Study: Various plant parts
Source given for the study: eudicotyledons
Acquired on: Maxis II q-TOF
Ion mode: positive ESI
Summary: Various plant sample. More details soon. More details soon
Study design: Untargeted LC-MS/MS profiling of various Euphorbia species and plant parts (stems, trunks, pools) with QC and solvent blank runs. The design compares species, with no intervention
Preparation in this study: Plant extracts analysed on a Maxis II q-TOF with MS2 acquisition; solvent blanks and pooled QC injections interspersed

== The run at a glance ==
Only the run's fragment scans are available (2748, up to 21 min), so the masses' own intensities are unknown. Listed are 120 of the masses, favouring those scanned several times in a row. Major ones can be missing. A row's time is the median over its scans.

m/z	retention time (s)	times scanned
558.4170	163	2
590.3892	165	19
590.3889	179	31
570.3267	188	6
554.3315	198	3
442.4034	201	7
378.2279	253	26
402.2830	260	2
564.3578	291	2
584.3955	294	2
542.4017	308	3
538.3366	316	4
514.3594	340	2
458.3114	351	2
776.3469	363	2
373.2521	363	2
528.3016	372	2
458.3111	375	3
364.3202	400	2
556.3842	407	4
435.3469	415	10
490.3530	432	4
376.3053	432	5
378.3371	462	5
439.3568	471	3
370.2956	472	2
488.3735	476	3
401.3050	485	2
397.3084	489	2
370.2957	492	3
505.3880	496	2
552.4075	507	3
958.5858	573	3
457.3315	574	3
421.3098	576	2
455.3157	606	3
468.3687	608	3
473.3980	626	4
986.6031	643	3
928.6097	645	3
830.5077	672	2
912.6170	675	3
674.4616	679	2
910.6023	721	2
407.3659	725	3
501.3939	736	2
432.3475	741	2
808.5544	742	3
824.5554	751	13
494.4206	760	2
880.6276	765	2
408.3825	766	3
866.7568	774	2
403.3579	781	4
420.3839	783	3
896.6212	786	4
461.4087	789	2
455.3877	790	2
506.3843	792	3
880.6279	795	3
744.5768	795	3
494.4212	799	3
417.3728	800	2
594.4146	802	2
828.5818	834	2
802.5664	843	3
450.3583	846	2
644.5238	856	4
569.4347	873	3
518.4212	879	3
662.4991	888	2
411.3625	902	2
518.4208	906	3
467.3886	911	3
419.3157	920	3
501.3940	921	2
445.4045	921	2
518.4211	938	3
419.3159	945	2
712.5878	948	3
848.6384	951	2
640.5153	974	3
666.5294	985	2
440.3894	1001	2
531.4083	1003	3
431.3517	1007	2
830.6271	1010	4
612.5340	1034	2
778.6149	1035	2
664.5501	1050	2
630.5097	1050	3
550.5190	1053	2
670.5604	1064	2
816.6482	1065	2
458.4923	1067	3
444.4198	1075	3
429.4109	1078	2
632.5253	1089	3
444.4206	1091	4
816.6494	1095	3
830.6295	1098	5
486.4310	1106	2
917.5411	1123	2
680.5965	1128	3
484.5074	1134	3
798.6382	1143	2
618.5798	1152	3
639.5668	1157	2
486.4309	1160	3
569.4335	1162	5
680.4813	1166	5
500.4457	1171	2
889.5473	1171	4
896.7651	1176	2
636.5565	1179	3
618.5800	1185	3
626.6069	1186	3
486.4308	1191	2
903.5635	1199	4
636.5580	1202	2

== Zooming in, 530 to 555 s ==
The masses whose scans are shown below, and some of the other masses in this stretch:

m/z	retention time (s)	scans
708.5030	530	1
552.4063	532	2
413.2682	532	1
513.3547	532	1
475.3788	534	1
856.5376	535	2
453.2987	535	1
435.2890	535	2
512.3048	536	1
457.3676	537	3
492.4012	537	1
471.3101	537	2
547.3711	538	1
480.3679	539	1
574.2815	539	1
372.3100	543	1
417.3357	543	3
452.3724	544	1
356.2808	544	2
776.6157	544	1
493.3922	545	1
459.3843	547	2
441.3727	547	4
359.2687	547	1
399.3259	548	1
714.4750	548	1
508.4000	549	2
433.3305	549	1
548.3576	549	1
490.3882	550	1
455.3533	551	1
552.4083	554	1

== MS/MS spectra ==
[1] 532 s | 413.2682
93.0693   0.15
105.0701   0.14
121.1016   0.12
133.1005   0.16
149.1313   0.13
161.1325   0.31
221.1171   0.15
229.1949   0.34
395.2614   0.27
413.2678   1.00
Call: The ion is C26H37O4+.
Peaks: 413.2678 precursor; 229.1949 C17H25+; 221.1171 C13H17O3+; 105.0701 C8H9+; 93.0693 C7H9+

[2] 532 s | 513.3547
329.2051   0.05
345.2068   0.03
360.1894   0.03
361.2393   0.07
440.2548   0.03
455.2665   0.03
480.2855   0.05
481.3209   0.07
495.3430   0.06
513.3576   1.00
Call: Best ion formula, uncertain: C30H50NaO5+.

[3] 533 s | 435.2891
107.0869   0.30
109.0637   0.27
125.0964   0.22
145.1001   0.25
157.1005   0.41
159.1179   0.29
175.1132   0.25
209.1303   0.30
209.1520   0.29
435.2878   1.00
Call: Best ion formula, uncertain: C29H39O3+. This scan alone may not settle the call.

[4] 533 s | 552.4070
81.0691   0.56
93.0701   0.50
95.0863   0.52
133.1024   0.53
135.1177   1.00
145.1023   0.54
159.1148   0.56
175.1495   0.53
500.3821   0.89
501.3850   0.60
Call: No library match. No confident formula. Fragments with one fitting formula: 93.0701 C7H9+.

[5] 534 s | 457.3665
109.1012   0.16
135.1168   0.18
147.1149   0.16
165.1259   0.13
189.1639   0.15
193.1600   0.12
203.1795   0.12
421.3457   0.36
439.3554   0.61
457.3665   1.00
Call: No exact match. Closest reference: Panaxadiol, CC1(C)CCCC(C)(C2CCC3(C)C2C(O)CC2C4(C)CCC(O)C(C)(C)C4CCC23C)O1 ([M+H-H2O]+ 443.3884), shifted by +13.9793 (+O -H2). Ion formula C30H49O3+. The formula is firmer than the structure.
Peaks: 457.3665 precursor; 439.3554 C30H47O2+ loss of H2O; 421.3457 C30H45O+ loss of 2 H2O; 189.1639 C14H21+; 109.1012 C8H13+

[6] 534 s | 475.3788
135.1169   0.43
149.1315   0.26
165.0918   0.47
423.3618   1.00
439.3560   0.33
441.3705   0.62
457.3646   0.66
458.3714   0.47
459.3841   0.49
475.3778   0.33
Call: The ion is C30H51O4+.

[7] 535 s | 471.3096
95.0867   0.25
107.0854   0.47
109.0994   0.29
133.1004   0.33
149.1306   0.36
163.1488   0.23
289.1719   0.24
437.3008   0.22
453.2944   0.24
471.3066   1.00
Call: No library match. No confident formula. Fragments with one fitting formula: 107.0854 C8H11+.

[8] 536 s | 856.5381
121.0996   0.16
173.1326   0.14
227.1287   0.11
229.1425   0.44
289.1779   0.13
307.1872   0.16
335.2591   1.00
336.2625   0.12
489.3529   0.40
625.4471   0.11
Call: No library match. No confident formula. Fragments with one fitting formula: 173.1326 C13H17+.

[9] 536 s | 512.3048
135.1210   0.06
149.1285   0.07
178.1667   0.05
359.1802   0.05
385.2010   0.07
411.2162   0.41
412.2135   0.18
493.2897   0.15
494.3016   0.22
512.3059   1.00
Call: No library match. No confident formula.

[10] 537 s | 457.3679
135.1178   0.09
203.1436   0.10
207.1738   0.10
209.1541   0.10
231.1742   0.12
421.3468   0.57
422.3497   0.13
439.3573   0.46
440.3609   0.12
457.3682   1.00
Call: The ion is C30H49O3+.
Peaks: 457.3682 precursor; 439.3573 C30H47O2+ loss of H2O; 421.3468 C30H45O+ loss of 2 H2O; 231.1742 C16H23O+; 209.1541 C13H21O2+; 207.1738 C14H23O+; 203.1436 C14H19O+

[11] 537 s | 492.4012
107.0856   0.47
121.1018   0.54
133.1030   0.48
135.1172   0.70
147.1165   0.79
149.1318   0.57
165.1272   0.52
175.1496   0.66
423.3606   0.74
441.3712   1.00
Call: Likely formula C30H50O4 ([M+NH4]+, ion C30H54NO4+).
Peaks: 165.1272 C11H17O+; 107.0856 C8H11+

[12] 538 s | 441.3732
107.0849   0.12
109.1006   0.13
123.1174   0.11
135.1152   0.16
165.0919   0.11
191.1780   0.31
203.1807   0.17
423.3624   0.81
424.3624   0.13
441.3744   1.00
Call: Likely formula C30H48O2 ([M+H]+, ion C30H49O2+).
Peaks: 441.3744 precursor; 423.3624 C30H47O+ loss of H2O; 165.0919 C10H13O2+; 109.1006 C8H13+; 107.0849 C8H11+

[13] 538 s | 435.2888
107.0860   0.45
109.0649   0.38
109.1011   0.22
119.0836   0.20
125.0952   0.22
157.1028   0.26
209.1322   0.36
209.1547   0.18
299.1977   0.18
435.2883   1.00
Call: Best ion formula, uncertain: C29H39O3+.

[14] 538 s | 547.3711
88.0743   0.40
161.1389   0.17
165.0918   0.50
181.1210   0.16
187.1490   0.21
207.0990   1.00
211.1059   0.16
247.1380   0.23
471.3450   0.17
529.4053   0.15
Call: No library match. No confident formula.

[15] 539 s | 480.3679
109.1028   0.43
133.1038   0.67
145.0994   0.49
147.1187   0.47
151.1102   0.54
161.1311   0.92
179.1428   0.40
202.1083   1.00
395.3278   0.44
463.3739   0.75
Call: Best ion formula, uncertain: C28H50NO5+.

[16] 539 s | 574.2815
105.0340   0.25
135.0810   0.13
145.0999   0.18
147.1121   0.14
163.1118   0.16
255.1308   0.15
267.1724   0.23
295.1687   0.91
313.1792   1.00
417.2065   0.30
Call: Likely formula C34H36O7 ([M+NH4]+, ion C34H40NO7+). Class: Prenol lipids.
Structure candidates for C34H36O7 [M+NH4]+, most likely first: 0.10 Ingenol 3,20-dibenzoate, CC1=CC23C(=O)C(C=C(COC(=O)c4ccccc4)C(O)C2(O)C1OC(=O)c1ccccc1)C1C(CC3C)C1(C)C; 0.90 other
Peaks: 417.2065 C27H29O4+; 313.1792 C20H25O3+; 295.1687 C20H23O2+; 163.1118 C11H15O+; 135.0810 C9H11O+; 105.0340 C7H5O+

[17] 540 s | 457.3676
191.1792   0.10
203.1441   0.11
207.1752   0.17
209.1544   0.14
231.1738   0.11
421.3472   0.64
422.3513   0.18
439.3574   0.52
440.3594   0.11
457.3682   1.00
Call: The ion is C30H49O3+.
Peaks: 457.3682 precursor; 439.3574 C30H47O2+ loss of H2O; 421.3472 C30H45O+ loss of 2 H2O; 231.1738 C16H23O+; 209.1544 C13H21O2+; 207.1752 C14H23O+; 191.1792 C14H23+

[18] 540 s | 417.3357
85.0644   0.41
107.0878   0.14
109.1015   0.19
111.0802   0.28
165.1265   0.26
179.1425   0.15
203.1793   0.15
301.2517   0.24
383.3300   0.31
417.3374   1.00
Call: The ion is C27H45O3+.
Peaks: 417.3374 precursor; 301.2517 C21H33O+; 179.1425 C12H19O+; 165.1265 C11H17O+; 111.0802 C7H11O+; 109.1015 C8H13+; 85.0644 C5H9O+

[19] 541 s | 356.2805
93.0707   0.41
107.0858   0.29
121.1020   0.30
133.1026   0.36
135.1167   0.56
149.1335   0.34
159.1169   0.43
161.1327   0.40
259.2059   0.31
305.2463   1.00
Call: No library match. Candidate ion formulas, none certain: C20H38NO4+, score 0.24. Fragments with one fitting formula: 107.0858 C8H11+.

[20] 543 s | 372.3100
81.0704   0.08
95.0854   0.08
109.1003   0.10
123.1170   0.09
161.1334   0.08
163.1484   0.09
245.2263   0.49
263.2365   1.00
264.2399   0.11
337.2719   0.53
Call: Lipid MG 18:2 (C21H38O4, [M+NH4]+); chains and positions are not fixed.
Peaks: 263.2365 C18H31O+; 245.2263 C18H29+; 109.1003 C8H13+; 95.0854 C7H11+; 81.0704 C6H9+

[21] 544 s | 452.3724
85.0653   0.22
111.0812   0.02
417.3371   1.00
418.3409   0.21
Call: Best ion formula, uncertain: C27H50NO4+.
Peaks: 417.3371 C27H45O3+ loss of H2O + NH3; 85.0653 C5H9O+

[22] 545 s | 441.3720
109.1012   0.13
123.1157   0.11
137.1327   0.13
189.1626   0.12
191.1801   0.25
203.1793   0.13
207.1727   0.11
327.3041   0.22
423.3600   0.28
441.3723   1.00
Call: The ion is C30H49O2+.
Peaks: 441.3723 precursor; 327.3041 C24H39+; 191.1801 C14H23+; 137.1327 C10H17+; 109.1012 C8H13+

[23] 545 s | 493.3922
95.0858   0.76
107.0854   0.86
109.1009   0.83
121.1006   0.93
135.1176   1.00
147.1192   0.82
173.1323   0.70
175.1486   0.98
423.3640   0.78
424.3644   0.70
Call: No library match. No confident formula. Fragments with one fitting formula: 173.1323 C13H17+, 109.1009 C8H13+, 107.0854 C8H11+, 95.0858 C7H11+.

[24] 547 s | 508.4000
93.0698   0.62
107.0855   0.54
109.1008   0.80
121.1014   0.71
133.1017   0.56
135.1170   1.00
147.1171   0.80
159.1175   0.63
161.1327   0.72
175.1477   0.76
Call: Likely formula C30H50O5 ([M+NH4]+, ion C30H54NO5+).
Peaks: 109.1008 C8H13+; 107.0855 C8H11+; 93.0698 C7H9+

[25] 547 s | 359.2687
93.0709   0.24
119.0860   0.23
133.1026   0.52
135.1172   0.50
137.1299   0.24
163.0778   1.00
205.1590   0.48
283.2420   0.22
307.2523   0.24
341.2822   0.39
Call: Best ion formula, uncertain: C22H35N2O2+.

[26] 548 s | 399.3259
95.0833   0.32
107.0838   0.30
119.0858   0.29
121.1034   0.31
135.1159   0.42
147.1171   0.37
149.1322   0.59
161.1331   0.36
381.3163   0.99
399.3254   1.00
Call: The ion is C27H43O2+.

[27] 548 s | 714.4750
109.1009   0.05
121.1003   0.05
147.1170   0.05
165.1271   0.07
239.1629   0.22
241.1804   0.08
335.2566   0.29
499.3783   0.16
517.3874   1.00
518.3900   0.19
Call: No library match. No confident formula. Fragments with one fitting formula: 109.1009 C8H13+.

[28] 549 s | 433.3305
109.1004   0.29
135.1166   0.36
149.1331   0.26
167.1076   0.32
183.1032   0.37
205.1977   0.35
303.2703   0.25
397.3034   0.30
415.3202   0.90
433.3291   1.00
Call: The ion is C27H45O4+.
Structure candidates for C27H44O4 [M+H]+, most likely first: 0.19 Calcitetrol, C=C1C(=CC=C2CCCC3(C)C2CCC3C(C)CCC(O)C(C)(C)O)CC(O)CC1O; 0.08 CC(CCC(=O)O)C1CCC2(C)C3CCC4C(C)(C)C(O)CCC4(C)C3C(=O)CC12C; 0.05 1alpha,23S,25-trihydroxycholecalciferol, C=C1C(=CC=C2CCCC3(C)C2CCC3C(C)CC(O)CC(C)(C)O)CC(O)CC1O; 0.68 other
Peaks: 433.3291 precursor; 415.3202 C27H43O3+ loss of H2O; 167.1076 C10H15O2+; 109.1004 C8H13+

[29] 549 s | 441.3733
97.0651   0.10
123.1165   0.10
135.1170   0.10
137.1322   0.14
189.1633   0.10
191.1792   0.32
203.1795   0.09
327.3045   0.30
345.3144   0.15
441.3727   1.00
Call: The ion is C30H49O2+.
Peaks: 441.3727 precursor; 345.3144 C24H41O+ loss of C6H8O; 327.3045 C24H39+; 191.1792 C14H23+; 189.1633 C14H21+; 137.1322 C10H17+; 97.0651 C6H9O+

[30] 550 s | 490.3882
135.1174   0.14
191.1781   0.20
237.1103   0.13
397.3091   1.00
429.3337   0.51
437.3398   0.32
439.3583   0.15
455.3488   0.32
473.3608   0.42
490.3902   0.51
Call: Best ion formula, uncertain: C30H52NO4+.
Structure candidates for C30H48O4 [M+NH4]+, most likely first: 0.06 CC(C)(O)C1C2CC3(CCC4(C)C(CCC5C6(C)CCC(O)C(C)(C)C6CCC54C)C13)C(=O)O2; 0.05 CC(C1OC(C)(C)C(O)C1O)C1CCC2(C)C3=CCC4C(C)(C)C(=O)CCC4(C)C3CCC12C; 0.89 other
Peaks: 490.3902 precursor; 473.3608 C30H49O4+ loss of NH3; 437.3398 C30H45O2+ loss of 2 H2O + NH3; 397.3091 C27H41O2+

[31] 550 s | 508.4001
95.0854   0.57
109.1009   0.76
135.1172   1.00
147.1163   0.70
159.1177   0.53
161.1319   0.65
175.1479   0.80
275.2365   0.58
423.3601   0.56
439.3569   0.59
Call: Likely formula C30H50O5 ([M+NH4]+, ion C30H54NO5+).
Peaks: 275.2365 C19H31O+; 109.1009 C8H13+; 95.0854 C7H11+

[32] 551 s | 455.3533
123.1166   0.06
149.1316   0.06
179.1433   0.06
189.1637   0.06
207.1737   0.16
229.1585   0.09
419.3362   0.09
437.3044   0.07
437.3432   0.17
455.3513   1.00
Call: The ion is C30H47O3+.
Peaks: 455.3513 precursor; 437.3432 C30H45O2+ loss of H2O; 229.1585 C16H21O+; 207.1737 C14H23O+; 189.1637 C14H21+; 179.1433 C12H19O+

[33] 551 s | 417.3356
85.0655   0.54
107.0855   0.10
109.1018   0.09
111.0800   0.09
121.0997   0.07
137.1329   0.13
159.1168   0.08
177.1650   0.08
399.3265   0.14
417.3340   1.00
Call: The ion is C27H45O3+. Class: Steroids and steroid derivatives.
Structure candidates for C27H44O3 [M+H]+, most likely first: 0.24 Calcitriol, C=C1C(=CC=C2CCCC3(C)C2CCC3C(C)CCCC(C)(C)O)CC(O)CC1O; 0.18 epoxy-7alpha-hydroxycholesterol, CC(CCC1OC1(C)C)C1CCC2C3C(O)C=C4CC(O)CCC4(C)C3CCC12C; 0.09 Secalciferol, C=C1CCC(O)CC1=CC=C1CCCC2(C)C1CCC2C(C)CCC(O)C(C)(C)O; 0.07 CC(C)C(=O)CCC(C)C1CCC2C3CC=C4CC(O)(O)CCC4(C)C3CCC12C; 0.42 other
Peaks: 417.3340 precursor; 399.3265 C27H43O2+ loss of H2O; 137.1329 C10H17+; 111.0800 C7H11O+; 109.1018 C8H13+; 107.0855 C8H11+; 85.0655 C5H9O+

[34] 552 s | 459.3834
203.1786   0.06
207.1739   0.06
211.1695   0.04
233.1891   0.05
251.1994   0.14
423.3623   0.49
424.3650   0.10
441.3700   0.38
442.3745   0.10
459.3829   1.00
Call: Likely formula C30H50O3 ([M+H]+, ion C30H51O3+).
Peaks: 459.3829 precursor; 423.3623 C30H47O+ loss of 2 H2O; 251.1994 C16H27O2+; 233.1891 C16H25O+; 211.1695 C13H23O2+; 207.1739 C14H23O+

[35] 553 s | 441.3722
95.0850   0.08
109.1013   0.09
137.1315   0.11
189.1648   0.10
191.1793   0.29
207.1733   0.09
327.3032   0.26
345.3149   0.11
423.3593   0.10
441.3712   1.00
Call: The ion is C30H49O2+.
Peaks: 441.3712 precursor; 345.3149 C24H41O+ loss of C6H8O; 327.3032 C24H39+; 207.1733 C14H23O+; 191.1793 C14H23+; 137.1315 C10H17+; 109.1013 C8H13+; 95.0850 C7H11+

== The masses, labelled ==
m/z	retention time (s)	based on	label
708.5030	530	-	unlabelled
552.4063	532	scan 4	unlabelled
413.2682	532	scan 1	C26H37O4+
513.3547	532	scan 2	tentatively C30H50NaO5+
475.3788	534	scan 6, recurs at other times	probably C30H51O4+ (perhaps background, or a peak's tail)
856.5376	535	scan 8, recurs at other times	unlabelled (perhaps background, or a peak's tail)
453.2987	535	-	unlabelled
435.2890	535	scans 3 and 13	tentatively C29H39O3+
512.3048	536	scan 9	unlabelled
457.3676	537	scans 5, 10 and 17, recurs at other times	C30H49O3+ (perhaps background, or a peak's tail)
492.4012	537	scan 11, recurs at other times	probably C30H50O4 [M+NH4]+ (perhaps background, or a peak's tail)
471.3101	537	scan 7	unlabelled
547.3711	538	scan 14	unlabelled
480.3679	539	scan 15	tentatively C28H50NO5+
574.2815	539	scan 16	probably C34H36O7 [M+NH4]+
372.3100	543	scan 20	MG 18:2, C21H38O4 [M+NH4]+
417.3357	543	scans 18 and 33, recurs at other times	C27H45O3+ (perhaps background, or a peak's tail)
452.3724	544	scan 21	tentatively C27H50NO4+
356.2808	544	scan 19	unlabelled
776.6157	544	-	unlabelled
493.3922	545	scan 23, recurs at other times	unlabelled (perhaps background, or a peak's tail)
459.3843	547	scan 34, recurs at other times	probably C30H50O3 [M+H]+ (perhaps background, or a peak's tail)
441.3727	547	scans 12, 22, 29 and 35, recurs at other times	probably C30H48O2 [M+H]+ (perhaps background, or a peak's tail)
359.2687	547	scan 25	tentatively C22H35N2O2+
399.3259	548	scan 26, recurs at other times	probably C27H43O2+ (perhaps background, or a peak's tail)
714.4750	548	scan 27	unlabelled
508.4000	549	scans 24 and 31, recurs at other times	probably C30H50O5 [M+NH4]+ (perhaps background, or a peak's tail)
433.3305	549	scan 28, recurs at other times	C27H45O4+ (perhaps background, or a peak's tail)
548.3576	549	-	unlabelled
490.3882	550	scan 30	tentatively C30H52NO4+
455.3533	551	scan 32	C30H47O3+
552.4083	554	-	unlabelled